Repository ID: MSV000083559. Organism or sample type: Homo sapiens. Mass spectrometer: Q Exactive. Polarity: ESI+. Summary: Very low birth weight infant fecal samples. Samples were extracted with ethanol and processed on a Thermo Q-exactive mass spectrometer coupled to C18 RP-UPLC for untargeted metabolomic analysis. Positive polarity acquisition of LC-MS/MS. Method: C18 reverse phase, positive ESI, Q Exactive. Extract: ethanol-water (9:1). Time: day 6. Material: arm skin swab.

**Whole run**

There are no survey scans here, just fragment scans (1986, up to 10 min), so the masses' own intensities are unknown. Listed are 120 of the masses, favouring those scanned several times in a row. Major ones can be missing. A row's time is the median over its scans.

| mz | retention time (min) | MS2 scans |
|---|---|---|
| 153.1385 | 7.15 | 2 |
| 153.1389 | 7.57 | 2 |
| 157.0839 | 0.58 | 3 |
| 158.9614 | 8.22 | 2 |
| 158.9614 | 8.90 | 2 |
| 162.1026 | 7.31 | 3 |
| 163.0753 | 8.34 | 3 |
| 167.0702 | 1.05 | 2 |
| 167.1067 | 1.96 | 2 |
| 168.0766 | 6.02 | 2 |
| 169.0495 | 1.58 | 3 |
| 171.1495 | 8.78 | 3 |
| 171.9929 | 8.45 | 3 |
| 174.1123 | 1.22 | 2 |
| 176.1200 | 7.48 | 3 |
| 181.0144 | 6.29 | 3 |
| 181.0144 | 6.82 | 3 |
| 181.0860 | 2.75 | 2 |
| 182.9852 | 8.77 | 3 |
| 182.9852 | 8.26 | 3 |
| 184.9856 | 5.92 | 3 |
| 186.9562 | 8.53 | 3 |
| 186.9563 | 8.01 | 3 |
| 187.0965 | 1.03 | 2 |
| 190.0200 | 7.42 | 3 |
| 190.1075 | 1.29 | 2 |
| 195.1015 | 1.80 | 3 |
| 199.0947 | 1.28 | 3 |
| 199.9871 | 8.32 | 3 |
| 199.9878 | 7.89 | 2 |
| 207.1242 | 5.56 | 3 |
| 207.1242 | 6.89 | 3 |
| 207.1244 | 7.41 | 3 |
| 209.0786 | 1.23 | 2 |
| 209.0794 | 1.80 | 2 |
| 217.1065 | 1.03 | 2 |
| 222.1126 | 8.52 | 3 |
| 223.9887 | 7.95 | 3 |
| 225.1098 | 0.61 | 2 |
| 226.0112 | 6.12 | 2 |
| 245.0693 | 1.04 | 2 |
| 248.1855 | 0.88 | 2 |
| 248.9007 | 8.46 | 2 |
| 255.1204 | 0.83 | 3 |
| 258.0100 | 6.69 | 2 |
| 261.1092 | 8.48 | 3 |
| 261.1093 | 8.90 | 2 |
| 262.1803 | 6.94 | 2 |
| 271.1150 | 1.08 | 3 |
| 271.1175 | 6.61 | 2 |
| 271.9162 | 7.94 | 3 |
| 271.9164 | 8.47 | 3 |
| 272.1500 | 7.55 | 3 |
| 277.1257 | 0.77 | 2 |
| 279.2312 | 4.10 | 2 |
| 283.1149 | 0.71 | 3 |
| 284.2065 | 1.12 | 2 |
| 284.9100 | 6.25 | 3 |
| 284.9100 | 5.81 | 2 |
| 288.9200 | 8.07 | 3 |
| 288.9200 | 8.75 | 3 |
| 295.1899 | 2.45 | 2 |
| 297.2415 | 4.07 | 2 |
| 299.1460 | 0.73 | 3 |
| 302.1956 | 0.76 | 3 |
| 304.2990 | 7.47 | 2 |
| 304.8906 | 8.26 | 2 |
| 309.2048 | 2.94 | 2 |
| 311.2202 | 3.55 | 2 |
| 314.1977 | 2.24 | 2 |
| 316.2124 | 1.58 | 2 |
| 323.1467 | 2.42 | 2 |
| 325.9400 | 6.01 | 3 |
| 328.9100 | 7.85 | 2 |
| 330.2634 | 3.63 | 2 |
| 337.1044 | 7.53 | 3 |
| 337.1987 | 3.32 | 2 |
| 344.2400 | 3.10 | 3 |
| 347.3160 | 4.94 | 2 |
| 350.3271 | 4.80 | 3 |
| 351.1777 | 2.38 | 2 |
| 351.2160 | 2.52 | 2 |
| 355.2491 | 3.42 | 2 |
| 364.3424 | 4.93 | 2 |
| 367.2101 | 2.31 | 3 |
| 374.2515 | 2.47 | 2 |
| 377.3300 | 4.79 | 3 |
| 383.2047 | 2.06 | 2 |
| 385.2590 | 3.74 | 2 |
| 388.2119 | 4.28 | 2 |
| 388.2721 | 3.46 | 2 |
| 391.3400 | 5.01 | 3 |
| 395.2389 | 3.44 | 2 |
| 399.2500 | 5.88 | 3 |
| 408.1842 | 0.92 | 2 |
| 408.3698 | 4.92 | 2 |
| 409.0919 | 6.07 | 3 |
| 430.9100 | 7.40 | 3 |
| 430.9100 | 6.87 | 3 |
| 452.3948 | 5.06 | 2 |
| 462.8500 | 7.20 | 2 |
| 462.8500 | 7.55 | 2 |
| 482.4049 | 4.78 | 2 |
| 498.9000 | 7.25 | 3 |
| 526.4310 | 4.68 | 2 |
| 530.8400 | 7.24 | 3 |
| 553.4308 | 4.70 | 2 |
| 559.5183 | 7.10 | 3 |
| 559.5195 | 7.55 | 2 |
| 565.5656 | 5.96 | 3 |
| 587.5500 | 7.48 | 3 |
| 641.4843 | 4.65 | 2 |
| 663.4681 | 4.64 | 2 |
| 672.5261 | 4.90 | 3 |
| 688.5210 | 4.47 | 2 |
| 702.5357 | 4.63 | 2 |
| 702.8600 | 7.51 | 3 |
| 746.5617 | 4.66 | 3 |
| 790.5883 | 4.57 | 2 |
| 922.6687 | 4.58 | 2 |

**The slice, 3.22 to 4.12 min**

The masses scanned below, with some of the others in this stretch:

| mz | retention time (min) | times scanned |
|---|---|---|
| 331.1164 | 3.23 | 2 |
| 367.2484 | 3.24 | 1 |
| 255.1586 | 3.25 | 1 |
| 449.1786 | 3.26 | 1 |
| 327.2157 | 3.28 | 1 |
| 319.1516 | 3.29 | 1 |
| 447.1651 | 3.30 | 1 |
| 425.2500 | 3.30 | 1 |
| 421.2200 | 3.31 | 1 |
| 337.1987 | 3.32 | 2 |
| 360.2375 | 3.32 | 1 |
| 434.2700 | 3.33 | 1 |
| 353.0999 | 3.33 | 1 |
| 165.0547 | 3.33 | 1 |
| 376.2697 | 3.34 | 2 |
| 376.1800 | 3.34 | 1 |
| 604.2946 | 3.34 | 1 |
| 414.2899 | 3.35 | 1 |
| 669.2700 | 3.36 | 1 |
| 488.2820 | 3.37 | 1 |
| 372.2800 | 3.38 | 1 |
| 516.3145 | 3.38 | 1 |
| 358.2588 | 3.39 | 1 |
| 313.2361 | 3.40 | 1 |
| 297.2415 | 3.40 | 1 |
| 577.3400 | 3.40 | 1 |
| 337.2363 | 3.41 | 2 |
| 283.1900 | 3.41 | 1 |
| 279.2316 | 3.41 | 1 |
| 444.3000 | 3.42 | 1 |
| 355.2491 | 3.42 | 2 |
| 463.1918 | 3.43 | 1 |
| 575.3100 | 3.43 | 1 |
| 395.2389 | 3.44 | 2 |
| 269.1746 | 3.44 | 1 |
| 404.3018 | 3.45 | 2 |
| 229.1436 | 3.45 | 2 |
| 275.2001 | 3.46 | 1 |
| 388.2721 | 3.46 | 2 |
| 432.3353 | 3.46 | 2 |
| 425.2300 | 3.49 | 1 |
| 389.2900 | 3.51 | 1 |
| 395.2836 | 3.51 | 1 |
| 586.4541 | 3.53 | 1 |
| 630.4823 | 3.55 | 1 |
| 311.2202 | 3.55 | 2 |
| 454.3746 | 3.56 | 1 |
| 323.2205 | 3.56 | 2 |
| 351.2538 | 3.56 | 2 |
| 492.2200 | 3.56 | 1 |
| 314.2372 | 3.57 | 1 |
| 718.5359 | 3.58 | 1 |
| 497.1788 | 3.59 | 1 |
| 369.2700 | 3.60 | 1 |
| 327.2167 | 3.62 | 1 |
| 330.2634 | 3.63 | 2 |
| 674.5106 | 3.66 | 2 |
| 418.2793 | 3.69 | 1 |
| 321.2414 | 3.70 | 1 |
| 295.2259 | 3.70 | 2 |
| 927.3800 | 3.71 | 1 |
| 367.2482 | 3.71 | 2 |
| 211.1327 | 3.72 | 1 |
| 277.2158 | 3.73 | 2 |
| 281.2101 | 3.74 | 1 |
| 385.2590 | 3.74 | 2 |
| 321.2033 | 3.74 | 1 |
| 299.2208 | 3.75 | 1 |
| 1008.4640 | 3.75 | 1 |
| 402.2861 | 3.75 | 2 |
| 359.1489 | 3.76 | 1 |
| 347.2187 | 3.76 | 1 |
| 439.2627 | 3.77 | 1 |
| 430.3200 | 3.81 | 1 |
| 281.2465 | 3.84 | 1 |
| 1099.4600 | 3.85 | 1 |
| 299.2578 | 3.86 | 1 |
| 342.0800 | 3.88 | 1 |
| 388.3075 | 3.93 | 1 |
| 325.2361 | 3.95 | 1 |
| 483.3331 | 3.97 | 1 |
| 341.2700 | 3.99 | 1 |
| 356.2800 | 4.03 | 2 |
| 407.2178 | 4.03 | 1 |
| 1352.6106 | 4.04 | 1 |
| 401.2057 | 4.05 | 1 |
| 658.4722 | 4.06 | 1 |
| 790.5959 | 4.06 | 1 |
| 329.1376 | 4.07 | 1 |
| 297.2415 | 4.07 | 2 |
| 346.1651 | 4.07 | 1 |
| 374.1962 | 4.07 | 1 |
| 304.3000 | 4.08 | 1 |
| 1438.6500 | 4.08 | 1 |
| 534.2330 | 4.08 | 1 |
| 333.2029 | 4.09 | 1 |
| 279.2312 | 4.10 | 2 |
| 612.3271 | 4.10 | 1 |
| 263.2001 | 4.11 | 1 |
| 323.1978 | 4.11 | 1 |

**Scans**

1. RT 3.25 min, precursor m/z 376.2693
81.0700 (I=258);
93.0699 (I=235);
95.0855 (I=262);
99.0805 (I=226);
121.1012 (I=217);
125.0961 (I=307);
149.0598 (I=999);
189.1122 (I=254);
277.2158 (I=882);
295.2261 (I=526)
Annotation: Ion C19H38NO6+, likely [M+NH4]+ of C19H34O6; structure open. (p = 0.73).
Assigned peaks:
- 295.2261: C18H31O3+
- 277.2158: C18H29O2+
- 189.1122: C9H17O4+
- 149.0598: C9H9O2+
- 125.0961: C8H13O+
- 121.1012: C9H13+
- 99.0805: C6H11O+
- 95.0855: C7H11+
- 93.0699: C7H9+
- 81.0700: C6H9+

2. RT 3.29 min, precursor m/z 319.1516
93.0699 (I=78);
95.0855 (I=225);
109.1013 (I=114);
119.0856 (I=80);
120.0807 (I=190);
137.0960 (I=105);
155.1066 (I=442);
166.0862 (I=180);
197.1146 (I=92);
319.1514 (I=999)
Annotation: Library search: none. No formula scored well. Low-mass fragments fit 120.0807 C8H10N+, 119.0856 C9H11+, 109.1013 C8H13+, 95.0855 C7H11+, 93.0699 C7H9+. Often a marker: 120.0807 (phenylalanine immonium); isomers are possible.

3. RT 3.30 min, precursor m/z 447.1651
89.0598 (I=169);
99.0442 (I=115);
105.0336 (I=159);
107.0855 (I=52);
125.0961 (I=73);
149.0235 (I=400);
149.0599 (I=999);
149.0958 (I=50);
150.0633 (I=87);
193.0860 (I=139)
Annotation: Tentative composition C23H27O9+. (p = 0.60).
Assigned peaks:
- 193.0860: C11H13O3+
- 149.0958: C10H13O+
- 149.0599: C9H9O2+
- 149.0235: C8H5O3+
- 125.0961: C8H13O+
- 107.0855: C8H11+
- 105.0336: C7H5O+
- 99.0442: C5H7O2+
- 89.0598: C4H9O2+

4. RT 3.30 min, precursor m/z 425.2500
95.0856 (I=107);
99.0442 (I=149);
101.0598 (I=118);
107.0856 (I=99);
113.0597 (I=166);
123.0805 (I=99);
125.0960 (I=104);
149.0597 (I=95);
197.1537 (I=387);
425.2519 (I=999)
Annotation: Tentative composition C23H37O7+. This scan alone may not settle the call. (p = 0.66).
Assigned peaks:
- 425.2519: C23H37O7+ precursor
- 197.1537: C12H21O2+
- 149.0597: C9H9O2+
- 125.0960: C8H13O+
- 123.0805: C8H11O+
- 113.0597: C6H9O2+
- 107.0856: C8H11+
- 101.0598: C5H9O2+
- 99.0442: C5H7O2+
- 95.0856: C7H11+

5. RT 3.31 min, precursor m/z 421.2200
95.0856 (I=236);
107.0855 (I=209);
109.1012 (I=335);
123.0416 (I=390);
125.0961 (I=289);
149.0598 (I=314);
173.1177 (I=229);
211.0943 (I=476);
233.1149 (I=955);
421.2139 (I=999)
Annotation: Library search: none. Formula candidates: C21H34NaO7+, score 0.14. Low-mass fragments fit 109.1012 C8H13+, 107.0855 C8H11+, 95.0856 C7H11+.

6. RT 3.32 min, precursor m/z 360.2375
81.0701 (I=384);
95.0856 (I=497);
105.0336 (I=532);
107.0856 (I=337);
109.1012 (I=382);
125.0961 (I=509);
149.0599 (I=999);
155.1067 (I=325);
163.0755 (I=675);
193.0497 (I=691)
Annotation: Ion C18H34NO6+, likely [M+NH4]+ of C18H30O6; structure open. (p = 0.81).
Assigned peaks:
- 193.0497: C10H9O4+
- 163.0755: C10H11O2+
- 155.1067: C9H15O2+
- 149.0599: C9H9O2+
- 125.0961: C8H13O+
- 109.1012: C8H13+
- 107.0856: C8H11+
- 105.0336: C7H5O+
- 95.0856: C7H11+
- 81.0701: C6H9+

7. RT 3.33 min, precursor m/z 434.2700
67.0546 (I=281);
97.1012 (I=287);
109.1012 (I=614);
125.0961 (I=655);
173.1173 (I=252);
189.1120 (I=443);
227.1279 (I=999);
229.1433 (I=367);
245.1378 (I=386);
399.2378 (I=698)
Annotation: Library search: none. No formula scored well. Low-mass fragments fit 109.1012 C8H13+, 97.1012 C7H13+, 67.0546 C5H7+.

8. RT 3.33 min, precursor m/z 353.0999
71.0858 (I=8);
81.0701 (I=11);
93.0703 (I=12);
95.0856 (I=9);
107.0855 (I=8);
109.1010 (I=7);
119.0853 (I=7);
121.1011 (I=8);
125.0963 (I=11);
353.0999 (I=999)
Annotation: Tentative composition C18H18NaO6+. (p = 0.56).
Assigned peaks:
- 353.0999: C18H18NaO6+ precursor
- 125.0963: C8H13O+
- 121.1011: C9H13+
- 119.0853: C9H11+
- 109.1010: C8H13+
- 107.0855: C8H11+
- 95.0856: C7H11+
- 93.0703: C7H9+
- 81.0701: C6H9+
- 71.0858: C5H11+

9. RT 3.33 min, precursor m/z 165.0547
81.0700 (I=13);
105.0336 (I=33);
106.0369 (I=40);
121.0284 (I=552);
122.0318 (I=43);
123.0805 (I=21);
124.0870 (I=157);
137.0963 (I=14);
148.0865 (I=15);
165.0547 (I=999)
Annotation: Tentative composition C9H9O3+. (p = 0.67).
Assigned peaks:
- 165.0547: C9H9O3+ precursor
- 121.0284: C7H5O2+
- 105.0336: C7H5O+

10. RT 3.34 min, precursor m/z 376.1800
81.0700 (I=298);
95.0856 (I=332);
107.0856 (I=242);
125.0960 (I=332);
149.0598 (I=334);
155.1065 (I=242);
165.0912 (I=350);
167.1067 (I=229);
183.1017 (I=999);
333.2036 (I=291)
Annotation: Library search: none. No formula scored well. Low-mass fragments fit 107.0856 C8H11+, 95.0856 C7H11+, 81.0700 C6H9+.

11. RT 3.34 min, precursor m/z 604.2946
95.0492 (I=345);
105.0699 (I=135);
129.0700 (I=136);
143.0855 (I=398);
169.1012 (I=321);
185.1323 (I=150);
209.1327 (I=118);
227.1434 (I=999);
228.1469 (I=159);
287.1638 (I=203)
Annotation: Ion C28H46NO13+, likely [M+NH4]+ of C28H42O13; structure open. This scan alone may not settle the call. (p = 0.91).
Assigned peaks:
- 287.1638: C18H23O3+
- 227.1434: C16H19O+
- 209.1327: C16H17+
- 185.1323: C14H17+
- 169.1012: C13H13+
- 143.0855: C11H11+
- 129.0700: C10H9+
- 105.0699: C8H9+
- 95.0492: C6H7O+

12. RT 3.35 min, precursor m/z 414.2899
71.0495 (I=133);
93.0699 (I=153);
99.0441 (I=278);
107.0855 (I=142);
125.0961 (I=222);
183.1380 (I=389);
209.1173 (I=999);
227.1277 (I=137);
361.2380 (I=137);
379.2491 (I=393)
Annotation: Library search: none. No formula scored well. Low-mass fragments fit 107.0855 C8H11+, 93.0699 C7H9+.

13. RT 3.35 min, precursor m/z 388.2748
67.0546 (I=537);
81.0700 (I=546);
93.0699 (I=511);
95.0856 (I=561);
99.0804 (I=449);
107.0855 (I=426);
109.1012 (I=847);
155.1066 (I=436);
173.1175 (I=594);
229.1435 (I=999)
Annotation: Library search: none. No formula scored well. Low-mass fragments fit 109.1012 C8H13+, 107.0855 C8H11+, 95.0856 C7H11+, 93.0699 C7H9+, 81.0700 C6H9+, 67.0546 C5H7+.

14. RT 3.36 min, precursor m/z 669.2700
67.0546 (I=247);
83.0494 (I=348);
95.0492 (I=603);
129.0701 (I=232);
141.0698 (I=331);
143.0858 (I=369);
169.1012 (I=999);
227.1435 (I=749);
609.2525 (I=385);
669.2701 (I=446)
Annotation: Ion C30H46NaO15+, likely [M+Na]+ of C30H46O15; structure open. This ion alone may not settle the call. (p = 0.81).
Assigned peaks:
- 669.2701: C30H46NaO15+ precursor
- 609.2525: C28H42NaO13+
- 227.1435: C16H19O+
- 169.1012: C13H13+
- 143.0858: C11H11+
- 141.0698: C11H9+
- 129.0701: C10H9+
- 95.0492: C6H7O+
- 83.0494: C5H7O+
- 67.0546: C5H7+

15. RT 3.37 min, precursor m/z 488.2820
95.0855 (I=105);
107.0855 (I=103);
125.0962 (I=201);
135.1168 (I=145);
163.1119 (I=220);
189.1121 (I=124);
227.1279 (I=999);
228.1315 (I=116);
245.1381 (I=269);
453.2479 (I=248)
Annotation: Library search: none. No formula scored well. Low-mass fragments fit 135.1168 C10H15+, 107.0855 C8H11+, 95.0855 C7H11+.

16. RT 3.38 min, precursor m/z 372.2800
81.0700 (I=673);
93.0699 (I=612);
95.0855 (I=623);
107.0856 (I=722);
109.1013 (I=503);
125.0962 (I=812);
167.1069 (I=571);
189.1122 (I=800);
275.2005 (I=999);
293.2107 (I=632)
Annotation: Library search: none. No formula scored well. Low-mass fragments fit 109.1013 C8H13+, 107.0856 C8H11+, 95.0855 C7H11+, 93.0699 C7H9+, 81.0700 C6H9+.

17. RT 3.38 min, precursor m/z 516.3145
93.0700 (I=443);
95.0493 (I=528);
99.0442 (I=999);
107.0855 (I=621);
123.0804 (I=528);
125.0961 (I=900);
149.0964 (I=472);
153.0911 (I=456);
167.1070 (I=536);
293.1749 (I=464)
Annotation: Tentative composition C26H46NO9+. (p = 0.51).
Candidates for C26H42O9 [M+NH4]+, with the chance of each:
- Pseudomonic acid D, CC(=CC(=O)OCCCCC=CCCC(=O)O)CC1OCC(CC2OC2C(C)C(C)O)C(O)C1O: 0.43
- other: 0.57
Assigned peaks:
- 293.1749: C17H25O4+
- 167.1070: C10H15O2+
- 153.0911: C9H13O2+
- 149.0964: C10H13O+
- 125.0961: C8H13O+
- 123.0804: C8H11O+
- 107.0855: C8H11+
- 99.0442: C5H7O2+
- 95.0493: C6H7O+
- 93.0700: C7H9+

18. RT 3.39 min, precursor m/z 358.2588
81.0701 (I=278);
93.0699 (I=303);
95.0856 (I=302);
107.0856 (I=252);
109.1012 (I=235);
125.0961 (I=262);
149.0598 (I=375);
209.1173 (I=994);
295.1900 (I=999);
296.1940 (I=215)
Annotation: Tentative composition C19H36NO5+. (p = 0.71).
Assigned peaks:
- 295.1900: C17H27O4+
- 149.0598: C9H9O2+
- 125.0961: C8H13O+
- 109.1012: C8H13+
- 107.0856: C8H11+
- 95.0856: C7H11+
- 93.0699: C7H9+
- 81.0701: C6H9+

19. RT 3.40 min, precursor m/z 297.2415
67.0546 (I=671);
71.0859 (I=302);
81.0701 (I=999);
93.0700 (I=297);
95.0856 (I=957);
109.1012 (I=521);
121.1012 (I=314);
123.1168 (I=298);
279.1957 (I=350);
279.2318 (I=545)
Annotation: Tentatively the lipid FA 18:1;O2 (C18H34O4, [M+H-H2O]+). (p = 0.54).
Assigned peaks:
- 279.2318: C18H31O2+
- 123.1168: C9H15+
- 121.1012: C9H13+
- 109.1012: C8H13+
- 95.0856: C7H11+
- 93.0700: C7H9+
- 81.0701: C6H9+
- 71.0859: C5H11+
- 67.0546: C5H7+

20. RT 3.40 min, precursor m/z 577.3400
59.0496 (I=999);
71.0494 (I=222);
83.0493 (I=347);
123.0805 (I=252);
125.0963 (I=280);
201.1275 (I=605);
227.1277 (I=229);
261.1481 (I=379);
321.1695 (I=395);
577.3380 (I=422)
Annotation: Tentative composition C32H49O9+. This scan alone may not settle the call. (p = 0.82).
Assigned peaks:
- 577.3380: C32H49O9+ precursor
- 321.1695: C18H25O5+
- 261.1481: C16H21O3+
- 227.1277: C12H19O4+
- 201.1275: C14H17O+
- 125.0963: C8H13O+
- 123.0805: C8H11O+
- 83.0493: C5H7O+
- 71.0494: C4H7O+
- 59.0496: C3H7O+

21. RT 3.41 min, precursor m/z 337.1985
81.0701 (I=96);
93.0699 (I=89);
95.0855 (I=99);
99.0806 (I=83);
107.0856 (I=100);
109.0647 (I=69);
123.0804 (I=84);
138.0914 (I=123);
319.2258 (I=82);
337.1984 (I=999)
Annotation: Tentative composition C19H29O5+. This scan alone may not settle the call. (p = 0.69).
Assigned peaks:
- 337.1984: C19H29O5+ precursor
- 123.0804: C8H11O+
- 109.0647: C7H9O+
- 107.0856: C8H11+
- 99.0806: C6H11O+
- 95.0855: C7H11+
- 93.0699: C7H9+
- 81.0701: C6H9+

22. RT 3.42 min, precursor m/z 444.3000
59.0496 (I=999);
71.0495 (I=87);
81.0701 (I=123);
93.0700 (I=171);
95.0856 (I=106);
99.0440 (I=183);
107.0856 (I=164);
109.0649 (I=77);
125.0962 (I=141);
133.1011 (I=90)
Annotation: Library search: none. Formula candidates: C29H38N3O+, score 0.28. Low-mass fragments fit 133.1011 C10H13+, 107.0856 C8H11+, 95.0856 C7H11+, 93.0700 C7H9+, 81.0701 C6H9+, 59.0496 C3H7O+.

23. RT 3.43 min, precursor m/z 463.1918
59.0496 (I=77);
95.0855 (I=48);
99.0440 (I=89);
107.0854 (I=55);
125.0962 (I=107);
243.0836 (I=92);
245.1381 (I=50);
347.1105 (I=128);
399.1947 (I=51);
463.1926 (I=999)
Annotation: Tentative composition C22H32NaO9+. This scan alone may not settle the call. (p = 0.86).
Assigned peaks:
- 463.1926: C22H32NaO9+ precursor
- 347.1105: C16H20NaO7+
- 245.1381: C12H21O5+
- 243.0836: C9H16NaO6+
- 125.0962: C8H13O+
- 107.0854: C8H11+
- 99.0440: C5H7O2+
- 95.0855: C7H11+
- 59.0496: C3H7O+

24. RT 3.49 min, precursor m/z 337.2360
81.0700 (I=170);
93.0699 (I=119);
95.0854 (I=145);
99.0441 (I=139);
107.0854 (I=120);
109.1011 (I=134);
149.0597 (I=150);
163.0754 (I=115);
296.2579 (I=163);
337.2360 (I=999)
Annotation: Ion formula C20H33O4+; adduct and structure open. (p = 1.00).
Assigned peaks:
- 337.2360: C20H33O4+ precursor
- 163.0754: C10H11O2+
- 149.0597: C9H9O2+
- 109.1011: C8H13+
- 107.0854: C8H11+
- 99.0441: C5H7O2+
- 95.0854: C7H11+
- 93.0699: C7H9+
- 81.0700: C6H9+

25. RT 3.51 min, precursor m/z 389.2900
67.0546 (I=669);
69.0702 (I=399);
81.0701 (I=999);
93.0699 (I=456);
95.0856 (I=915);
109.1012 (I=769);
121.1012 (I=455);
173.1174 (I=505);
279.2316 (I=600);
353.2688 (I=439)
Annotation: Ion C21H41O6+, likely [M+H]+ of C21H40O6; structure open. (p = 0.96). Class: Fatty Acyls.
Assigned peaks:
- 353.2688: C21H37O4+
- 279.2316: C18H31O2+
- 173.1174: C9H17O3+
- 121.1012: C9H13+
- 109.1012: C8H13+
- 95.0856: C7H11+
- 93.0699: C7H9+
- 81.0701: C6H9+
- 69.0702: C5H9+
- 67.0546: C5H7+

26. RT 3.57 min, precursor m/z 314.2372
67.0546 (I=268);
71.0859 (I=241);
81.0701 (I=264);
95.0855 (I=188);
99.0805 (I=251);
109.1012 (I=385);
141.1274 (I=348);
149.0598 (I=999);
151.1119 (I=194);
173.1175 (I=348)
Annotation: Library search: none. No formula scored well. Low-mass fragments fit 109.1012 C8H13+, 95.0855 C7H11+, 81.0701 C6H9+, 71.0859 C5H11+, 67.0546 C5H7+.

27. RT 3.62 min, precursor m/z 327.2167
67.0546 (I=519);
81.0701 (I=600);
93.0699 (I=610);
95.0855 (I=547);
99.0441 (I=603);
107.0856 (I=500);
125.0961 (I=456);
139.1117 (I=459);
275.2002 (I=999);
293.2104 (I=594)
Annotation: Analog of FA 18:4;O; mass difference +34.0055, +H2O2. So [M+H]+ of C18H30O5. The scaffold is a hypothesis.
Assigned peaks:
- 125.0961: C8H13O+
- 107.0856: C8H11+
- 95.0855: C7H11+
- 93.0699: C7H9+
- 81.0701: C6H9+
- 67.0546: C5H7+

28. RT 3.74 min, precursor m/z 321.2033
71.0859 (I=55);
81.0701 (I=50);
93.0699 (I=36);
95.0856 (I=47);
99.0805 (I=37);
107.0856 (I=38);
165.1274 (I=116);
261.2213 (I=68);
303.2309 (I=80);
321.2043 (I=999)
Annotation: Ion C17H30NaO4+, likely [M+Na]+ of C17H30O4; structure open. This ion alone may not settle the call. (p = 0.91).
Assigned peaks:
- 321.2043: C17H30NaO4+ precursor
- 165.1274: C11H17O+
- 107.0856: C8H11+
- 99.0805: C6H11O+
- 95.0856: C7H11+
- 93.0699: C7H9+
- 81.0701: C6H9+
- 71.0859: C5H11+

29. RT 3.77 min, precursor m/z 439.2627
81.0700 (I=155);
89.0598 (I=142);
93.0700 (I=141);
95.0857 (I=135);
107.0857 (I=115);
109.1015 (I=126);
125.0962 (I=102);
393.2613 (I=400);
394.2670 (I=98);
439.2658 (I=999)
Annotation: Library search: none. No formula scored well. Low-mass fragments fit 109.1015 C8H13+, 107.0857 C8H11+, 95.0857 C7H11+, 93.0700 C7H9+, 89.0598 C4H9O2+, 81.0700 C6H9+. Often a marker: 89.0598 (polyethylene glycol unit); isomers are possible.

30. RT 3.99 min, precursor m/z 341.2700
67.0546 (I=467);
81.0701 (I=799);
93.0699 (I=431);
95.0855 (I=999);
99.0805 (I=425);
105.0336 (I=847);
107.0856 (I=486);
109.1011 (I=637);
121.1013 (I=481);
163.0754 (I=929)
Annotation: Tentative composition C20H37O4+. (p = 0.83).
Assigned peaks:
- 163.0754: C10H11O2+
- 121.1013: C9H13+
- 109.1011: C8H13+
- 107.0856: C8H11+
- 105.0336: C7H5O+
- 99.0805: C6H11O+
- 95.0855: C7H11+
- 93.0699: C7H9+
- 81.0701: C6H9+
- 67.0546: C5H7+

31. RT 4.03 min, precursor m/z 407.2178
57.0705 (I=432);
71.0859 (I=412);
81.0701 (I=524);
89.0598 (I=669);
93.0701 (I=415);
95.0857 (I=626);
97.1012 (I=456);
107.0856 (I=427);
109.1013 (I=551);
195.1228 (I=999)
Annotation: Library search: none. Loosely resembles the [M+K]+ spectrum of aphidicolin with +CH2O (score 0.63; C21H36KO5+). Formula candidates: C21H31N2O6+, score 0.16. Low-mass fragments fit 109.1013 C8H13+, 107.0856 C8H11+, 97.1012 C7H13+, 95.0857 C7H11+, 93.0701 C7H9+, 89.0598 C4H9O2+, 81.0701 C6H9+, 71.0859 C5H11+, 57.0705 C4H9+. Often a marker: 89.0598 (polyethylene glycol unit); isomers are possible.

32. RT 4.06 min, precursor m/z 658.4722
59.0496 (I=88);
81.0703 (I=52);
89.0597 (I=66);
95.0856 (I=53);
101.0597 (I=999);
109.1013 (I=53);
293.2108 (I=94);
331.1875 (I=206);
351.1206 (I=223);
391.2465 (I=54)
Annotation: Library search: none. No formula scored well. Low-mass fragments fit 109.1013 C8H13+, 95.0856 C7H11+, 89.0597 C4H9O2+, 81.0703 C6H9+, 59.0496 C3H7O+.

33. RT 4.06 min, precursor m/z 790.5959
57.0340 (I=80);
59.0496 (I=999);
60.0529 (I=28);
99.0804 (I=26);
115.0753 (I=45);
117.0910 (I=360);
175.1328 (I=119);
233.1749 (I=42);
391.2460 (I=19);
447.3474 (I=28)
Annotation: Likely CC(O)COC(C)COC(C)COC(C)COC(C)COC(C)COC(C)COC(C)COC(C)COC(C)COC(C)COC(C)COC(C)CO (C39H80O14, [M+NH4]+). (p = 0.77). Class: Organooxygen compounds.
Candidates for C39H80O14 [M+NH4]+, with the chance of each:
- CC(O)COC(C)COC(C)COC(C)COC(C)COC(C)COC(C)COC(C)COC(C)COC(C)COC(C)COC(C)COC(C)CO: 0.77
- other: 0.23
Assigned peaks:
- 233.1749: C12H25O4+
- 175.1328: C9H19O3+
- 117.0910: C6H13O2+
- 115.0753: C6H11O2+
- 59.0496: C3H7O+
- 57.0340: C3H5O+

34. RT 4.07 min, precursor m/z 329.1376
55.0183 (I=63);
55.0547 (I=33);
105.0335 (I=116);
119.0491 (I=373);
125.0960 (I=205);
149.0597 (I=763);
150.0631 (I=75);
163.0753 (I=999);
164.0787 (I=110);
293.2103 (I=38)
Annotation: [M+H]+ of C19H20O5; best candidate, uncertain: 2-(2-benzoyloxyethoxy)ethyl 4-methylbenzoate, Cc1ccc(C(=O)OCCOCCOC(=O)c2ccccc2)cc1. (p = 0.60). Class: Benzene and substituted derivatives.
Candidates for C19H20O5 [M+H]+, with the chance of each:
- 2-(2-benzoyloxyethoxy)ethyl 4-methylbenzoate, Cc1ccc(C(=O)OCCOCCOC(=O)c2ccccc2)cc1: 0.60
- other: 0.40
Assigned peaks:
- 163.0753: C10H11O2+
- 149.0597: C9H9O2+
- 125.0960: C8H13O+
- 119.0491: C8H7O+
- 105.0335: C7H5O+
- 55.0183: C3H3O+

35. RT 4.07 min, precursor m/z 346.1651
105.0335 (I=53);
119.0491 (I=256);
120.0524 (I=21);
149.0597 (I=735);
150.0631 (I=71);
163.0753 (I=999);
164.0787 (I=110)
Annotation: Comes out with scan 34, and the two masses fit one molecule, C19H20O5, as [M+H]+ there and [M+NH4]+ here. [M+NH4]+ of C19H20O5; a weak lead is 2-(2-benzoyloxyethoxy)ethyl 4-methylbenzoate, Cc1ccc(C(=O)OCCOCCOC(=O)c2ccccc2)cc1 or something close to it. (p = 0.51). Class: Benzene and substituted derivatives.
Candidates for C19H20O5 [M+NH4]+, with the chance of each:
- 2-(2-benzoyloxyethoxy)ethyl 4-methylbenzoate, Cc1ccc(C(=O)OCCOCCOC(=O)c2ccccc2)cc1: 0.39
- Cc1cccc(C(=O)OCCOCCOC(=O)c2ccccc2)c1 (in silico): 0.04
- other: 0.57
Assigned peaks:
- 163.0753: C10H11O2+
- 149.0597: C9H9O2+
- 119.0491: C8H7O+
- 105.0335: C7H5O+

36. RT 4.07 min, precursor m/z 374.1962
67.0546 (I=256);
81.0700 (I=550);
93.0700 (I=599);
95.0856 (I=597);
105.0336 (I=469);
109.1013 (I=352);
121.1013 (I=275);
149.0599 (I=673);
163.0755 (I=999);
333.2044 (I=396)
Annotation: Ion C21H28NO5+, likely [M+NH4]+ of C21H24O5; structure open. This scan alone may not settle the call. (p = 0.79).
Candidates for C21H24O5 [M+NH4]+, with the chance of each:
- CC(COC(C)C(C)OC(=O)c1ccccc1)OC(=O)c1ccccc1 (in silico): 0.13
- other: 0.87
Assigned peaks:
- 163.0755: C10H11O2+
- 149.0599: C9H9O2+
- 121.1013: C9H13+
- 109.1013: C8H13+
- 105.0336: C7H5O+
- 95.0856: C7H11+
- 93.0700: C7H9+
- 81.0700: C6H9+
- 67.0546: C5H7+

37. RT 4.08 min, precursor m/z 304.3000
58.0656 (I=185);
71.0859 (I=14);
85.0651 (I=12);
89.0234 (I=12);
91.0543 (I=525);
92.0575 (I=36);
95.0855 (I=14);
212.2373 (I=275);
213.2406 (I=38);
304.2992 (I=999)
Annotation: [M]+ of C21H38N; a weak lead is Benzododecinium, CCCCCCCCCCCC[N+](C)(C)Cc1ccccc1 or something close to it. (p = 0.54). Class: Benzene and substituted derivatives.
Assigned peaks:
- 304.2992: C21H38N+ precursor
- 212.2373: C14H30N+
- 91.0543: C7H7+
- 58.0656: C3H8N+

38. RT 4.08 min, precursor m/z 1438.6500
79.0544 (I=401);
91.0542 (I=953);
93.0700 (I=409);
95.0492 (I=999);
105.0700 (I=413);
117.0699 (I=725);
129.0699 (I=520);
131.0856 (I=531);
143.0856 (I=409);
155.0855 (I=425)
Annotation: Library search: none. No formula scored well. Low-mass fragments fit 155.0855 C12H11+, 143.0856 C11H11+, 131.0856 C10H11+, 129.0699 C10H9+, 117.0699 C9H9+, 105.0700 C8H9+, 93.0700 C7H9+, 91.0542 C7H7+, 79.0544 C6H7+. Often a marker: 91.0542 (benzyl or tropylium); isomers are possible.

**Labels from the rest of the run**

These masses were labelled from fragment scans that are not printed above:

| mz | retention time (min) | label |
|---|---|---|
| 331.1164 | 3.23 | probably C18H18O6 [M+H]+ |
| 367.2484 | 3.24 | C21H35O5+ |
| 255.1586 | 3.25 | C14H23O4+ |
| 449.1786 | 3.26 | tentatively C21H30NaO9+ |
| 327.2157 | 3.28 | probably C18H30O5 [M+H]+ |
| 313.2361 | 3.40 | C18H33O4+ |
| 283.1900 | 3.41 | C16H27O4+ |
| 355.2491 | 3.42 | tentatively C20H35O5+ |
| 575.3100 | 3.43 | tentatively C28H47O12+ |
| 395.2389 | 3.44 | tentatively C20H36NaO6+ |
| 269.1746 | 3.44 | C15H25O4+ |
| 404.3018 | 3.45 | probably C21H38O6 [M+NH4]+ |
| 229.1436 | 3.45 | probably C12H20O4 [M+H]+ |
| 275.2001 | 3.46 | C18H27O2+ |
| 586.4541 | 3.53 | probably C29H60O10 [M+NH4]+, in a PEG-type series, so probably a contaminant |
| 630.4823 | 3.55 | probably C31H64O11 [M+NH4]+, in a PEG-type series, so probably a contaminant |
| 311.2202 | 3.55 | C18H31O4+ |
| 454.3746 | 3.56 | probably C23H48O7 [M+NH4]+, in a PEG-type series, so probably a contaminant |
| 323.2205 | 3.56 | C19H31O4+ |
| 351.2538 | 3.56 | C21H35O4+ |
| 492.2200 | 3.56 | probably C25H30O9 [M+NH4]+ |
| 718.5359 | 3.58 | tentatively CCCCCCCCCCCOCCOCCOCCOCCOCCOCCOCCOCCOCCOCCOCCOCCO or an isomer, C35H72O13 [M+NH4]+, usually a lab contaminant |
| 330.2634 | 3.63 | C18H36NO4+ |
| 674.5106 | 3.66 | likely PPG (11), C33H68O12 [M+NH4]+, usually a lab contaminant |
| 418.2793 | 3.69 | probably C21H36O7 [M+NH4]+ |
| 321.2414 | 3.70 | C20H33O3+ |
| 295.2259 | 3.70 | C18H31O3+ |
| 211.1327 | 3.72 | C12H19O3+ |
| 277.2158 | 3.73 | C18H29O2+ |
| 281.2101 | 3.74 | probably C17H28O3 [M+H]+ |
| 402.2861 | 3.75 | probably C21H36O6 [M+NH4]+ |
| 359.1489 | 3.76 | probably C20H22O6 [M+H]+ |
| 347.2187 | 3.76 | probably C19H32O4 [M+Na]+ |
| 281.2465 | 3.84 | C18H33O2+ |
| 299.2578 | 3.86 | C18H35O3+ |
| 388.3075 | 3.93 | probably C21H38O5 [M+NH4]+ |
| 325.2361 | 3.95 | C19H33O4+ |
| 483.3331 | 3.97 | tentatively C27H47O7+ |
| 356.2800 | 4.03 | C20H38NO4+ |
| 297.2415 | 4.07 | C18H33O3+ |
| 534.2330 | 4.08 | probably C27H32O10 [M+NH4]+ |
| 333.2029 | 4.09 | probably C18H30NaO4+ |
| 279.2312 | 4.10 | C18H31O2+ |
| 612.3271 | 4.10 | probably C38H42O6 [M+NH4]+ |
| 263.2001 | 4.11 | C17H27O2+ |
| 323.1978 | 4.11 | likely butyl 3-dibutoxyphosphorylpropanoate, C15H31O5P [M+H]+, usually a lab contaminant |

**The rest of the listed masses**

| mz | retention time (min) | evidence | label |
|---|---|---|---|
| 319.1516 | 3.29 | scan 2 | not assigned |
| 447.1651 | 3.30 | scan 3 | tentatively C23H27O9+ |
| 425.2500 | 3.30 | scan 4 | tentatively C23H37O7+ |
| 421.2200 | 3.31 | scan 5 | not assigned |
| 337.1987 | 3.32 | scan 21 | tentatively C19H29O5+ |
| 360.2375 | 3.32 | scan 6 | probably C18H30O6 [M+NH4]+ |
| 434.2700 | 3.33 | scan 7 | not assigned |
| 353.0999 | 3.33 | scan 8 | tentatively C18H18NaO6+ |
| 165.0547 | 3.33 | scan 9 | tentatively C9H9O3+ |
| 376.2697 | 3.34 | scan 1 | probably C19H34O6 [M+NH4]+ |
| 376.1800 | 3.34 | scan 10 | not assigned |
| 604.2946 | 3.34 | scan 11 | probably C28H42O13 [M+NH4]+ |
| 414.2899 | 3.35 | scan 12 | not assigned |
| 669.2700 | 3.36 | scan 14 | probably C30H46O15 [M+Na]+ |
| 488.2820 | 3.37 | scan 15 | not assigned |
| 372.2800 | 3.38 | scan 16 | not assigned |
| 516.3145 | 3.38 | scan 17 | tentatively C26H46NO9+ |
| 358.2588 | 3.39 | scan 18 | tentatively C19H36NO5+ |
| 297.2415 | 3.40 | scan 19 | tentatively FA 18:1;O2, C18H34O4 [M+H-H2O]+ |
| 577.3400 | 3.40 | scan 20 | tentatively C32H49O9+ |
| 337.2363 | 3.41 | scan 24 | C20H33O4+ |
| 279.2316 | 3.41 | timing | probably [M+H-2H2O]+ of the molecule that gives 297.2415 (tentatively FA 18:1;O2) |
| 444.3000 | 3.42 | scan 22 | not assigned |
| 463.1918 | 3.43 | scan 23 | tentatively C22H32NaO9+ |
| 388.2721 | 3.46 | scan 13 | not assigned |
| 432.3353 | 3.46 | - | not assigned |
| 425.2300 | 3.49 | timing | probably [M+K]+ of the molecule that gives 404.3018 (C21H38O6) |
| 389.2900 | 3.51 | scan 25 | probably C21H40O6 [M+H]+ |
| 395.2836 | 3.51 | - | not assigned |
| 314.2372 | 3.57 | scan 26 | not assigned |
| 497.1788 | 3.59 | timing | probably [M+Na]+ of the molecule that gives 492.2200 (C25H30O9) |
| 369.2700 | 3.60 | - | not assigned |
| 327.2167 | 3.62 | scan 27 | probably C18H30O5 [M+H]+ |
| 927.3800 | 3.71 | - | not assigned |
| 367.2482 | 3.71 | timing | probably [M+H-H2O]+ of the molecule that gives 402.2861 (C21H36O6) |
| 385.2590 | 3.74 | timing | probably [M+H]+ of the molecule that gives 402.2861 (C21H36O6) |
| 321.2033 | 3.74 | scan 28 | probably C17H30O4 [M+Na]+ |
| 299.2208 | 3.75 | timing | probably [M+H]+ of the molecule that gives 321.2033 (C17H30O4) |
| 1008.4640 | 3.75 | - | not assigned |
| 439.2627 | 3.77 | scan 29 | not assigned |
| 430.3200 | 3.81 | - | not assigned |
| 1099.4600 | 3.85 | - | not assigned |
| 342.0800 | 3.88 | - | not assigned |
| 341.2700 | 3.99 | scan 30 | tentatively C20H37O4+ |
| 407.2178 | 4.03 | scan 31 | not assigned |
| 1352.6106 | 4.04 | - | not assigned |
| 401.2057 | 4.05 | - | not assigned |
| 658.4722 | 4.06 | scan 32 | not assigned |
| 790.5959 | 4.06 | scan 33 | likely CC(O)COC(C)COC(C)COC(C)COC(C)COC(C)COC(C)COC(C)COC(C)COC(C)COC(C)COC(C)COC(C)CO, C39H80O14 [M+NH4]+, usually a lab contaminant |
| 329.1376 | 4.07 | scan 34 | tentatively 2-(2-benzoyloxyethoxy)ethyl 4-methylbenzoate, C19H20O5 [M+H]+, usually a lab contaminant |
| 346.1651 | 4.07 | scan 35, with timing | probably [M+NH4]+ of the molecule that gives 329.1376 (tentatively 2-(2-benzoyloxyethoxy)ethyl 4-methylbenzoate), usually a lab contaminant |
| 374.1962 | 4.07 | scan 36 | probably C21H24O5 [M+NH4]+ |
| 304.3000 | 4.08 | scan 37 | tentatively Benzododecinium or an isomer, C21H38N [M]+, usually a lab contaminant |
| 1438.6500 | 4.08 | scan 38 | not assigned |

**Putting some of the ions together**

- At 3.40 min, 2 masses probably come from one molecule, tentatively FA 18:1;O2 (C18H34O4): 297.2415 [M+H-H2O]+ and 279.2316 [M+H-2H2O]+.
- At 3.45 min, 2 masses probably come from one molecule, C21H38O6: 404.3018 [M+NH4]+ and 425.2300 [M+K]+.
- At 3.56 min, 2 masses probably come from one molecule, C25H30O9: 492.2200 [M+NH4]+ and 497.1788 [M+Na]+.
- At 3.74 min, 2 masses probably come from one molecule, C17H30O4: 321.2033 [M+Na]+ and 299.2208 [M+H]+.
- At 3.75 min, 3 masses probably come from one molecule, C21H36O6: 402.2861 [M+NH4]+, 385.2590 [M+H]+ and 367.2482 [M+H-H2O]+.
- At 4.07 min, 2 masses probably come from one molecule, tentatively 2-(2-benzoyloxyethoxy)ethyl 4-methylbenzoate (C19H20O5), usually a lab contaminant: 329.1376 [M+H]+ and 346.1651 [M+NH4]+.